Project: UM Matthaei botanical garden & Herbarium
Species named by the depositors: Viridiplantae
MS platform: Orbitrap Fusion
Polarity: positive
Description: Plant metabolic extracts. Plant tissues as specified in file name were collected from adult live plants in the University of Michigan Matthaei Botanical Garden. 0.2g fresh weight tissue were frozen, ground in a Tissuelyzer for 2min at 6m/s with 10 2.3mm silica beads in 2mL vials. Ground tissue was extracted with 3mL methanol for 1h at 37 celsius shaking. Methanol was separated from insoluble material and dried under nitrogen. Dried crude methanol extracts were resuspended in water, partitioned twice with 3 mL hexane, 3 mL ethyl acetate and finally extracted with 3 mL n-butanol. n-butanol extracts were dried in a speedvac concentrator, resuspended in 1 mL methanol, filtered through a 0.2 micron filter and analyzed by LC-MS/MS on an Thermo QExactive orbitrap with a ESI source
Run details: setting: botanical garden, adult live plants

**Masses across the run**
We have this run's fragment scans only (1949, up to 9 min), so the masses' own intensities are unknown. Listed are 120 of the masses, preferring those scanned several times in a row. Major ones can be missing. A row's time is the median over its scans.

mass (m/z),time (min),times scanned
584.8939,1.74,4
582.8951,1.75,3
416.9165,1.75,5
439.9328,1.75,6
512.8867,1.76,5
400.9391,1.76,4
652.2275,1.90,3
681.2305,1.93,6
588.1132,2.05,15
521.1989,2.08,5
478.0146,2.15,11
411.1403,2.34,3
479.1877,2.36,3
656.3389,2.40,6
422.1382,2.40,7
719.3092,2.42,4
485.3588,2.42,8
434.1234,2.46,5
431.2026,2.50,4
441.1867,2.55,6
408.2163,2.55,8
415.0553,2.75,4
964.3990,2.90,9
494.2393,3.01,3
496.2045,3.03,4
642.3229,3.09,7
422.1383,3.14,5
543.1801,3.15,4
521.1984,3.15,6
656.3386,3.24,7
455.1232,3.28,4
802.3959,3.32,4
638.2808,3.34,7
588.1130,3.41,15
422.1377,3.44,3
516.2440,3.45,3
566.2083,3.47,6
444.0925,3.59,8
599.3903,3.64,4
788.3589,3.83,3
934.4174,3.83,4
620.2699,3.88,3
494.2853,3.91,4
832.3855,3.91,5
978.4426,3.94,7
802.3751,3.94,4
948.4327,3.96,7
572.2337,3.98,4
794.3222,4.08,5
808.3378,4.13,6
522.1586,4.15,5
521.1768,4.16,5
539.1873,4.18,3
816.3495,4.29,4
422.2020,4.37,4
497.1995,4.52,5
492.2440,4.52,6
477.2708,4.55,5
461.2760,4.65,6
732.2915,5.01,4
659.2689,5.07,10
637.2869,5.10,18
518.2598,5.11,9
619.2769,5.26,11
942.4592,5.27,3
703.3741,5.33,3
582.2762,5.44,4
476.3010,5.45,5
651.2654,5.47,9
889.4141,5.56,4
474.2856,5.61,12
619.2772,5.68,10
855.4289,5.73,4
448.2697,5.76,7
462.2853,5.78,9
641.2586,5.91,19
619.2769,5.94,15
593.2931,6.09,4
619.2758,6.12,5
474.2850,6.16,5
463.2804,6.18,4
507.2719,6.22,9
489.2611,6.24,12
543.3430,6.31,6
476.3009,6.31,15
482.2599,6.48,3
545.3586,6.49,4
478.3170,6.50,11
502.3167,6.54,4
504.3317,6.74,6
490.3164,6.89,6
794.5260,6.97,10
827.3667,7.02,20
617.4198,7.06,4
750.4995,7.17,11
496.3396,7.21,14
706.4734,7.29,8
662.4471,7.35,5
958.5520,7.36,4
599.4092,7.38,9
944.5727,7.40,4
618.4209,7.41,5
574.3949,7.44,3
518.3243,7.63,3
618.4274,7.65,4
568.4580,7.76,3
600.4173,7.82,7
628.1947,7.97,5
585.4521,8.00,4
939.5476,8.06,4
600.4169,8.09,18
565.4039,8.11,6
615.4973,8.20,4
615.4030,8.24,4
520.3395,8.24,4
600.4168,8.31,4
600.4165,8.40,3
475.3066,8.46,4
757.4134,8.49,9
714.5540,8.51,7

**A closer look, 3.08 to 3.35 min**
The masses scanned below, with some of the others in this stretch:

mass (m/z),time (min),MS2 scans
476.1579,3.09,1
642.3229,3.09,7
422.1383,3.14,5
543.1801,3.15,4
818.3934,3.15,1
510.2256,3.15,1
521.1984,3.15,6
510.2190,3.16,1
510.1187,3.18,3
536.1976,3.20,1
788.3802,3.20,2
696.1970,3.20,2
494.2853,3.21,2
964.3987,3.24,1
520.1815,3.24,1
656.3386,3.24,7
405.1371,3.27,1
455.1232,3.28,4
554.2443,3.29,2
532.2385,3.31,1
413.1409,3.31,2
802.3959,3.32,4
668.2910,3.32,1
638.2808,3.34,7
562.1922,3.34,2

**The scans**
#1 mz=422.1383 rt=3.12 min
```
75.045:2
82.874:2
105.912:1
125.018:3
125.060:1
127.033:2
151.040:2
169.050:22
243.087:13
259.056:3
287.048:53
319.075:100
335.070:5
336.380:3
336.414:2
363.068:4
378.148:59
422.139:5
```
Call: Neutral losses: CO2 to 378.148. Formula candidates: C19H24N3O6S+, score 0.82. The first would be C19H23N3O6S as [M+H]+. Under C19H24N3O6S+: fragments: 378.148 C18H24N3O4S+, 335.070 C15H15N2O5S+, 319.075 C15H15N2O4S+, 287.048 C14H11N2O3S+, 243.087 C11H15O6+, 169.050 C8H9O4+. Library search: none.

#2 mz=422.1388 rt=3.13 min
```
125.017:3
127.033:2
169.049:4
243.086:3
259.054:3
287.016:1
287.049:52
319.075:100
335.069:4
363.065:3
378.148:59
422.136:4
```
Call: Neutral losses: CO2 to 378.148. Formula candidates: C19H24N3O6S+, score 0.24. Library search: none.

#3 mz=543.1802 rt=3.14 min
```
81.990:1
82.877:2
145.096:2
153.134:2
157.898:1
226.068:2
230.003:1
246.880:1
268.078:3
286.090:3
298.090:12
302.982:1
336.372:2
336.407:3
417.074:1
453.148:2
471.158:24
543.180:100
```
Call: The ion is C21H32N2NaO13+. Another ion of the same compound would help confirm this. Confidence 0.96.
Assigned peaks: 81.990 = CHNNaO2+; 286.090 = C10H17NNaO7+; 298.090 = C11H17NNaO7+; 453.148 = C18H26N2NaO10+ loss of C3H6O3; 471.158 = C18H28N2NaO11+ loss of C3H4O2; 543.180 = precursor

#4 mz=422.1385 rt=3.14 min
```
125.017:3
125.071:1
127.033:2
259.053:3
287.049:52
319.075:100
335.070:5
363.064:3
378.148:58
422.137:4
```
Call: Neutral losses: CO2 to 378.148. Formula candidates: C19H24N3O6S+, score 0.58. The first would be C19H23N3O6S as [M+H]+. Under C19H24N3O6S+: assigned ions: 378.148 C18H24N3O4S+, 335.070 C15H15N2O5S+, 319.075 C15H15N2O4S+, 287.049 C14H11N2O3S+. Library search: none.

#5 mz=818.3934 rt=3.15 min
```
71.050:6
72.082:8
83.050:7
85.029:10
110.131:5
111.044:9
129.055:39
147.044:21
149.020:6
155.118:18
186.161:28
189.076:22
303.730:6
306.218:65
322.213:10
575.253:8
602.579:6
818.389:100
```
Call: By mass alone: 155.118 C8H15N2O+, 129.055 C6H9O3+, 111.044 C6H7O2+, 85.029 C4H5O2+. No formula scored well. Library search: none.

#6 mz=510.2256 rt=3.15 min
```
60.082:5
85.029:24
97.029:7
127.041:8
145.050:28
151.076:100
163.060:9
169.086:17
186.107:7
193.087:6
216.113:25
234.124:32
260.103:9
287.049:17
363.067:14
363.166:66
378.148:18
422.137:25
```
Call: By mass alone: 163.060 C6H11O5+, 151.076 C9H11O2+, 145.050 C6H9O4+, 85.029 C4H5O2+. Commonly read as 85.029 (the acylcarnitine marker), though other structures fit. No formula scored well. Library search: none.

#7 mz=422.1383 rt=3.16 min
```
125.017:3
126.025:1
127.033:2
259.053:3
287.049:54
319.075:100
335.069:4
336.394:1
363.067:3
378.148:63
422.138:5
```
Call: Neutral losses: CO2 to 378.148. Formula candidates: C19H24N3O6S+, score 0.84. The first would be C19H23N3O6S as [M+H]+. Under C19H24N3O6S+: assigned ions: 378.148 C18H24N3O4S+, 335.069 C15H15N2O5S+, 319.075 C15H15N2O4S+, 287.049 C14H11N2O3S+. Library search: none.

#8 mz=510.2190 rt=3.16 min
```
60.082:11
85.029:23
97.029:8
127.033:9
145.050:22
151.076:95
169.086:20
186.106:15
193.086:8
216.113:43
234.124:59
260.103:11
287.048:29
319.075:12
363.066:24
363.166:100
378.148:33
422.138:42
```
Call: By mass alone: 151.076 C9H11O2+, 145.050 C6H9O4+, 97.029 C5H5O2+, 85.029 C4H5O2+. Commonly read as 85.029 (the acylcarnitine marker), though other structures fit. No formula scored well. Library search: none.

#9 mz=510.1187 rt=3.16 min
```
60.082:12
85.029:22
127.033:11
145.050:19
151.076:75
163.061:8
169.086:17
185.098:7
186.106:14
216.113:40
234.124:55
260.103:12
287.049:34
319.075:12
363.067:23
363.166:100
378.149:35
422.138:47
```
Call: By mass alone: 163.061 C6H11O5+, 151.076 C9H11O2+, 145.050 C6H9O4+, 85.029 C4H5O2+. Commonly read as 85.029 (the acylcarnitine marker), though other structures fit. No formula scored well. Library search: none.

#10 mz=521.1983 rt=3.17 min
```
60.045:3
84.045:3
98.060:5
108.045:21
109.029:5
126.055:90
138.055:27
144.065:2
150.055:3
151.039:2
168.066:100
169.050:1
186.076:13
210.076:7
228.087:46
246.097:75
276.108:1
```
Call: The ion is C21H33N2O13+. Confidence 0.98.
Assigned peaks: 98.060 = C5H8NO+; 108.045 = C6H6NO+; 109.029 = C6H5O2+; 126.055 = C6H8NO2+; 138.055 = C7H8NO2+; 168.066 = C8H10NO3+; 186.076 = C8H12NO4+; 210.076 = C10H12NO4+; 228.087 = C10H14NO5+; 246.097 = C10H16NO6+
Possible structures (probability): (DAG)(NAM)-None, CC(=O)NC1C(OC2C(CO)OC(O)C(NC(C)=O)C2OC(C)C(=O)O)OC(COC(C)=O)C(O)C1O as [M+H-H2O]+, p=0.27; CC(=O)NC1C(OC2C3COC(O3)C(NC(C)=O)C2OC(C)C(=O)O)OC(COC(C)=O)C(O)C1O as [M+H]+ (in silico), p=0.09; other, p=0.64

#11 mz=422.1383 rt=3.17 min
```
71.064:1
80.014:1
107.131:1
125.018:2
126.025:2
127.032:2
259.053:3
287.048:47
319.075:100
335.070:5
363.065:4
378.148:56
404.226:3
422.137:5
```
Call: Neutral losses: CO2 to 378.148. Formula candidates: C19H24N3O6S+, score 0.82. The first would be C19H23N3O6S as [M+H]+. Under C19H24N3O6S+: fragments: 378.148 C18H24N3O4S+, 335.070 C15H15N2O5S+, 319.075 C15H15N2O4S+, 287.048 C14H11N2O3S+. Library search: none.

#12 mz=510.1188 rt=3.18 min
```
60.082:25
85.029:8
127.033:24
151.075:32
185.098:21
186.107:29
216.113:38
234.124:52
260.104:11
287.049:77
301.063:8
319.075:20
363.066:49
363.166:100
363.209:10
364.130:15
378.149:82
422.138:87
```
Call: By mass alone: 85.029 C4H5O2+. No formula scored well. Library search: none.

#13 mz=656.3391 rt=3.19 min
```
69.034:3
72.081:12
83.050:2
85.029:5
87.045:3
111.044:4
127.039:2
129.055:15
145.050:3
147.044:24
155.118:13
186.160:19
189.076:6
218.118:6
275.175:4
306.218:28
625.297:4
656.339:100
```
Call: Ion formula probably C31H50N3O12+. Confidence 0.53.
Assigned peaks: 69.034 = C4H5O+; 72.081 = C4H10N+; 83.050 = C5H7O+; 85.029 = C4H5O2+; 87.045 = C4H7O2+; 111.044 = C6H7O2+; 127.039 = C6H7O3+; 129.055 = C6H9O3+; 145.050 = C6H9O4+; 147.044 = C9H7O2+; 155.118 = C8H15N2O+; 186.160 = C9H20N3O+; 189.076 = C8H13O5+; 218.118 = C13H16NO2+; 275.175 = C16H23N2O2+; 306.218 = C17H28N3O2+; 625.297 = C30H45N2O12+ loss of CH5N; 656.339 = precursor

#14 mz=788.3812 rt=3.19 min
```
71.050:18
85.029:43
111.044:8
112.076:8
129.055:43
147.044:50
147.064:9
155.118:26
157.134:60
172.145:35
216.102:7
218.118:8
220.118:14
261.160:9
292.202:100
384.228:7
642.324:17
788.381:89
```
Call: Neutral losses: C6H10O4 to 642.324. By mass alone: 172.145 C8H18N3O+, 157.134 C8H17N2O+, 155.118 C8H15N2O+, 129.055 C6H9O3+, 112.076 C6H10NO+, 111.044 C6H7O2+, 85.029 C4H5O2+. No formula scored well. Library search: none.

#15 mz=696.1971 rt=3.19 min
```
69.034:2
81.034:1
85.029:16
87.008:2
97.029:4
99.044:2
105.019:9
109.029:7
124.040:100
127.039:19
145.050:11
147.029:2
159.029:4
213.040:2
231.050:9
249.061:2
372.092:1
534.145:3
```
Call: By mass alone: 145.050 C6H9O4+, 127.039 C6H7O3+, 124.040 C6H6NO2+, 109.029 C6H5O2+, 105.019 C3H5O4+, 85.029 C4H5O2+. Formula candidates: C27H38NO20+, score 0.45. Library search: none.

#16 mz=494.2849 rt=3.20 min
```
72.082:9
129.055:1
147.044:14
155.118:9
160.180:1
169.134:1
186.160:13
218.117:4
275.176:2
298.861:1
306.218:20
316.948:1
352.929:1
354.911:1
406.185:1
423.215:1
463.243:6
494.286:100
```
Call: Neutral losses: CH5N to 463.243. By mass alone: 155.118 C8H15N2O+. No formula scored well. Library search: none.

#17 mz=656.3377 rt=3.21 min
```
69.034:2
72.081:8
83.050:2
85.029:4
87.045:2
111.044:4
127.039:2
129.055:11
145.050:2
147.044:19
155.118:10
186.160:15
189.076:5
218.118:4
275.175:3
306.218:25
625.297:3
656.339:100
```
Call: Ion formula probably C31H50N3O12+. Confidence 0.53.
Assigned peaks: 69.034 = C4H5O+; 72.081 = C4H10N+; 83.050 = C5H7O+; 85.029 = C4H5O2+; 87.045 = C4H7O2+; 111.044 = C6H7O2+; 127.039 = C6H7O3+; 129.055 = C6H9O3+; 145.050 = C6H9O4+; 147.044 = C9H7O2+; 155.118 = C8H15N2O+; 186.160 = C9H20N3O+; 189.076 = C8H13O5+; 218.118 = C13H16NO2+; 275.175 = C16H23N2O2+; 306.218 = C17H28N3O2+; 625.297 = C30H45N2O12+ loss of CH5N; 656.339 = precursor

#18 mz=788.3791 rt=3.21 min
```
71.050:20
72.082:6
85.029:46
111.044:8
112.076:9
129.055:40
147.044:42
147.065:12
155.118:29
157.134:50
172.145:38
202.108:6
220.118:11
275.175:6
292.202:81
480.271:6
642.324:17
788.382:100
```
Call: By mass alone: 172.145 C8H18N3O+, 157.134 C8H17N2O+, 155.118 C8H15N2O+, 129.055 C6H9O3+, 112.076 C6H10NO+, 111.044 C6H7O2+, 85.029 C4H5O2+. No formula scored well. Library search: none.

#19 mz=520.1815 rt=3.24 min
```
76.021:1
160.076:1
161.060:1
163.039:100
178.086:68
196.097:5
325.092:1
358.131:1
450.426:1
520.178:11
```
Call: The ion is C25H30NO11+. Confidence 0.97.
Assigned peaks: 163.039 = C9H7O3+; 178.086 = C10H12NO2+; 196.097 = C10H14NO3+; 520.178 = precursor

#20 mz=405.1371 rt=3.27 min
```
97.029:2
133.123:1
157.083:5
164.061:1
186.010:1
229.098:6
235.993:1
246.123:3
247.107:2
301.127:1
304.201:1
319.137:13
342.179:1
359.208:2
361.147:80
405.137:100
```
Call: Ion C15H26NaO11+, likely [M+Na]+ of C15H26O11; structure open. Confidence 0.95.
Assigned peaks: 157.083 = C6H14NaO3+; 319.137 = C12H24NaO8+ loss of C3H2O3; 361.147 = C14H26NaO9+ loss of CO2; 405.137 = precursor

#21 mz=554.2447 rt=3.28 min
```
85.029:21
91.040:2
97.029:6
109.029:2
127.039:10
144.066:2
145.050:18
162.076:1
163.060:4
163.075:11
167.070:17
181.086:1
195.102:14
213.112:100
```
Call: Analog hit: Orcinol gentiobioside | Cc1cc(O)cc(OC2OC(COC3OC(CO)C(O)C(O)C3O)C(O)C(O)C2O)c1 | [M+NH4]+ | delta +88.0524 | +C4H8O2. 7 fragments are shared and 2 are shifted. That gives C23H36O14 ([M+NH4]+). The formula is firmer than the structure.
Assigned peaks: 85.029 = C4H5O2+; 97.029 = C5H5O2+; 109.029 = C6H5O2+; 127.039 = C6H7O3+; 145.050 = C6H9O4+; 163.060 = C6H11O5+; 167.070 = C9H11O3+; 195.102 = C11H15O3+; 213.112 = C11H17O4+

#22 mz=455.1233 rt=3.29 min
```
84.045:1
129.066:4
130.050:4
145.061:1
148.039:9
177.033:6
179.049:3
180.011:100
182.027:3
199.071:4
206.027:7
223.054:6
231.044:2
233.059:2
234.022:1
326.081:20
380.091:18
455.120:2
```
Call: Ion C18H23N4O8S+, likely [M+H]+ of C18H22N4O8S; structure open. Confidence 1.00. Likely class: Carboxylic acids and derivatives.
Assigned peaks: 129.066 = C5H9N2O2+; 148.039 = C8H6NO2+; 180.011 = C8H6NO2S+; 199.071 = C8H11N2O4+; 206.027 = C10H8NO2S+; 223.054 = C10H11N2O2S+; 326.081 = C13H16N3O5S+; 380.091 = C16H18N3O6S+ loss of C2H5NO2; 455.120 = precursor
Possible structures for C18H22N4O8S [M+H]+ (probability): NC(CCC(=O)NC(CSc1c(O)c(O)cc2[nH]ccc12)C(=O)NCC(=O)O)C(=O)O, p=0.15; NC(CCC(=O)NC(CSc1c[nH]c2cc(O)c(O)cc12)C(=O)NCC(=O)O)C(=O)O (in silico), p=0.04; NC(CCC(=O)NC(CSc1[nH]c2ccc(O)cc2c1O)C(=O)NCC(=O)O)C(=O)O (in silico), p=0.03; other, p=0.78

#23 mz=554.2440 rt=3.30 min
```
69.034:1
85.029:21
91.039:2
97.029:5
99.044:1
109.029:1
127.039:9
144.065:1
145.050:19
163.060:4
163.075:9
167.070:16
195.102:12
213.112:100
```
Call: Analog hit: Orcinol gentiobioside | Cc1cc(O)cc(OC2OC(COC3OC(CO)C(O)C(O)C3O)C(O)C(O)C2O)c1 | [M+NH4]+ | delta +88.0524 | +C4H8O2. 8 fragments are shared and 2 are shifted. That gives C23H36O14 ([M+NH4]+). The formula is firmer than the structure.
Assigned peaks: 69.034 = C4H5O+; 85.029 = C4H5O2+; 97.029 = C5H5O2+; 109.029 = C6H5O2+; 127.039 = C6H7O3+; 145.050 = C6H9O4+; 163.060 = C6H11O5+; 167.070 = C9H11O3+; 195.102 = C11H15O3+; 213.112 = C11H17O4+

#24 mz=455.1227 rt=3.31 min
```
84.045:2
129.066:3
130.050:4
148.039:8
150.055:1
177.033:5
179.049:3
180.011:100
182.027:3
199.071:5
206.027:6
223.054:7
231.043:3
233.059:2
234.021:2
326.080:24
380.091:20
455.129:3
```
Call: Ion C18H23N4O8S+, likely [M+H]+ of C18H22N4O8S; structure open. Confidence 1.00. Likely class: Carboxylic acids and derivatives.
Assigned peaks: 148.039 = C8H6NO2+; 180.011 = C8H6NO2S+; 199.071 = C8H11N2O4+; 206.027 = C10H8NO2S+; 326.080 = C13H16N3O5S+; 380.091 = C16H18N3O6S+ loss of C2H5NO2; 455.129 = precursor
Possible structures for C18H22N4O8S [M+H]+ (probability): NC(CCC(=O)NC(CSc1c(O)c(O)cc2[nH]ccc12)C(=O)NCC(=O)O)C(=O)O, p=0.15; NC(CCC(=O)NC(CSc1c[nH]c2cc(O)c(O)cc12)C(=O)NCC(=O)O)C(=O)O (in silico), p=0.04; NC(CCC(=O)NC(CSc1[nH]c2ccc(O)cc2c1O)C(=O)NCC(=O)O)C(=O)O (in silico), p=0.03; other, p=0.78

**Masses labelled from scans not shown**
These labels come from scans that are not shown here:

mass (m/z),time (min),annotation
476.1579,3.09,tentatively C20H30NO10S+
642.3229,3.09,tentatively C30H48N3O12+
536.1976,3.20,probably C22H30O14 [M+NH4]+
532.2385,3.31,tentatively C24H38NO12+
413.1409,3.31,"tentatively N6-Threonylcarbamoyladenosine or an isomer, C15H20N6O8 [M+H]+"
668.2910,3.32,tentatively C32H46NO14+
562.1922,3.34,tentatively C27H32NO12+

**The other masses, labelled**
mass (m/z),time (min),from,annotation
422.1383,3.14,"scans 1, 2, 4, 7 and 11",no label
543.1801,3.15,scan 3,probably C21H32N2NaO13+
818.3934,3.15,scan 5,no label
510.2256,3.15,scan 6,no label
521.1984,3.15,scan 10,C21H33N2O13+
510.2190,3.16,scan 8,no label
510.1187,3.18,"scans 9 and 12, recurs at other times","no label (perhaps background, or a peak's tail)"
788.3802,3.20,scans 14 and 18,no label
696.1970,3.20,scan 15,no label
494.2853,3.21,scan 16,no label
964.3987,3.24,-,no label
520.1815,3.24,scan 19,C25H30NO11+
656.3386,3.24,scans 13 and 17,tentatively C31H50N3O12+
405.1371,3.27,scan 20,probably C15H26O11 [M+Na]+
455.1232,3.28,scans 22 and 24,probably C18H22N4O8S [M+H]+
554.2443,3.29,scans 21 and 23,probably C23H36O14 [M+NH4]+
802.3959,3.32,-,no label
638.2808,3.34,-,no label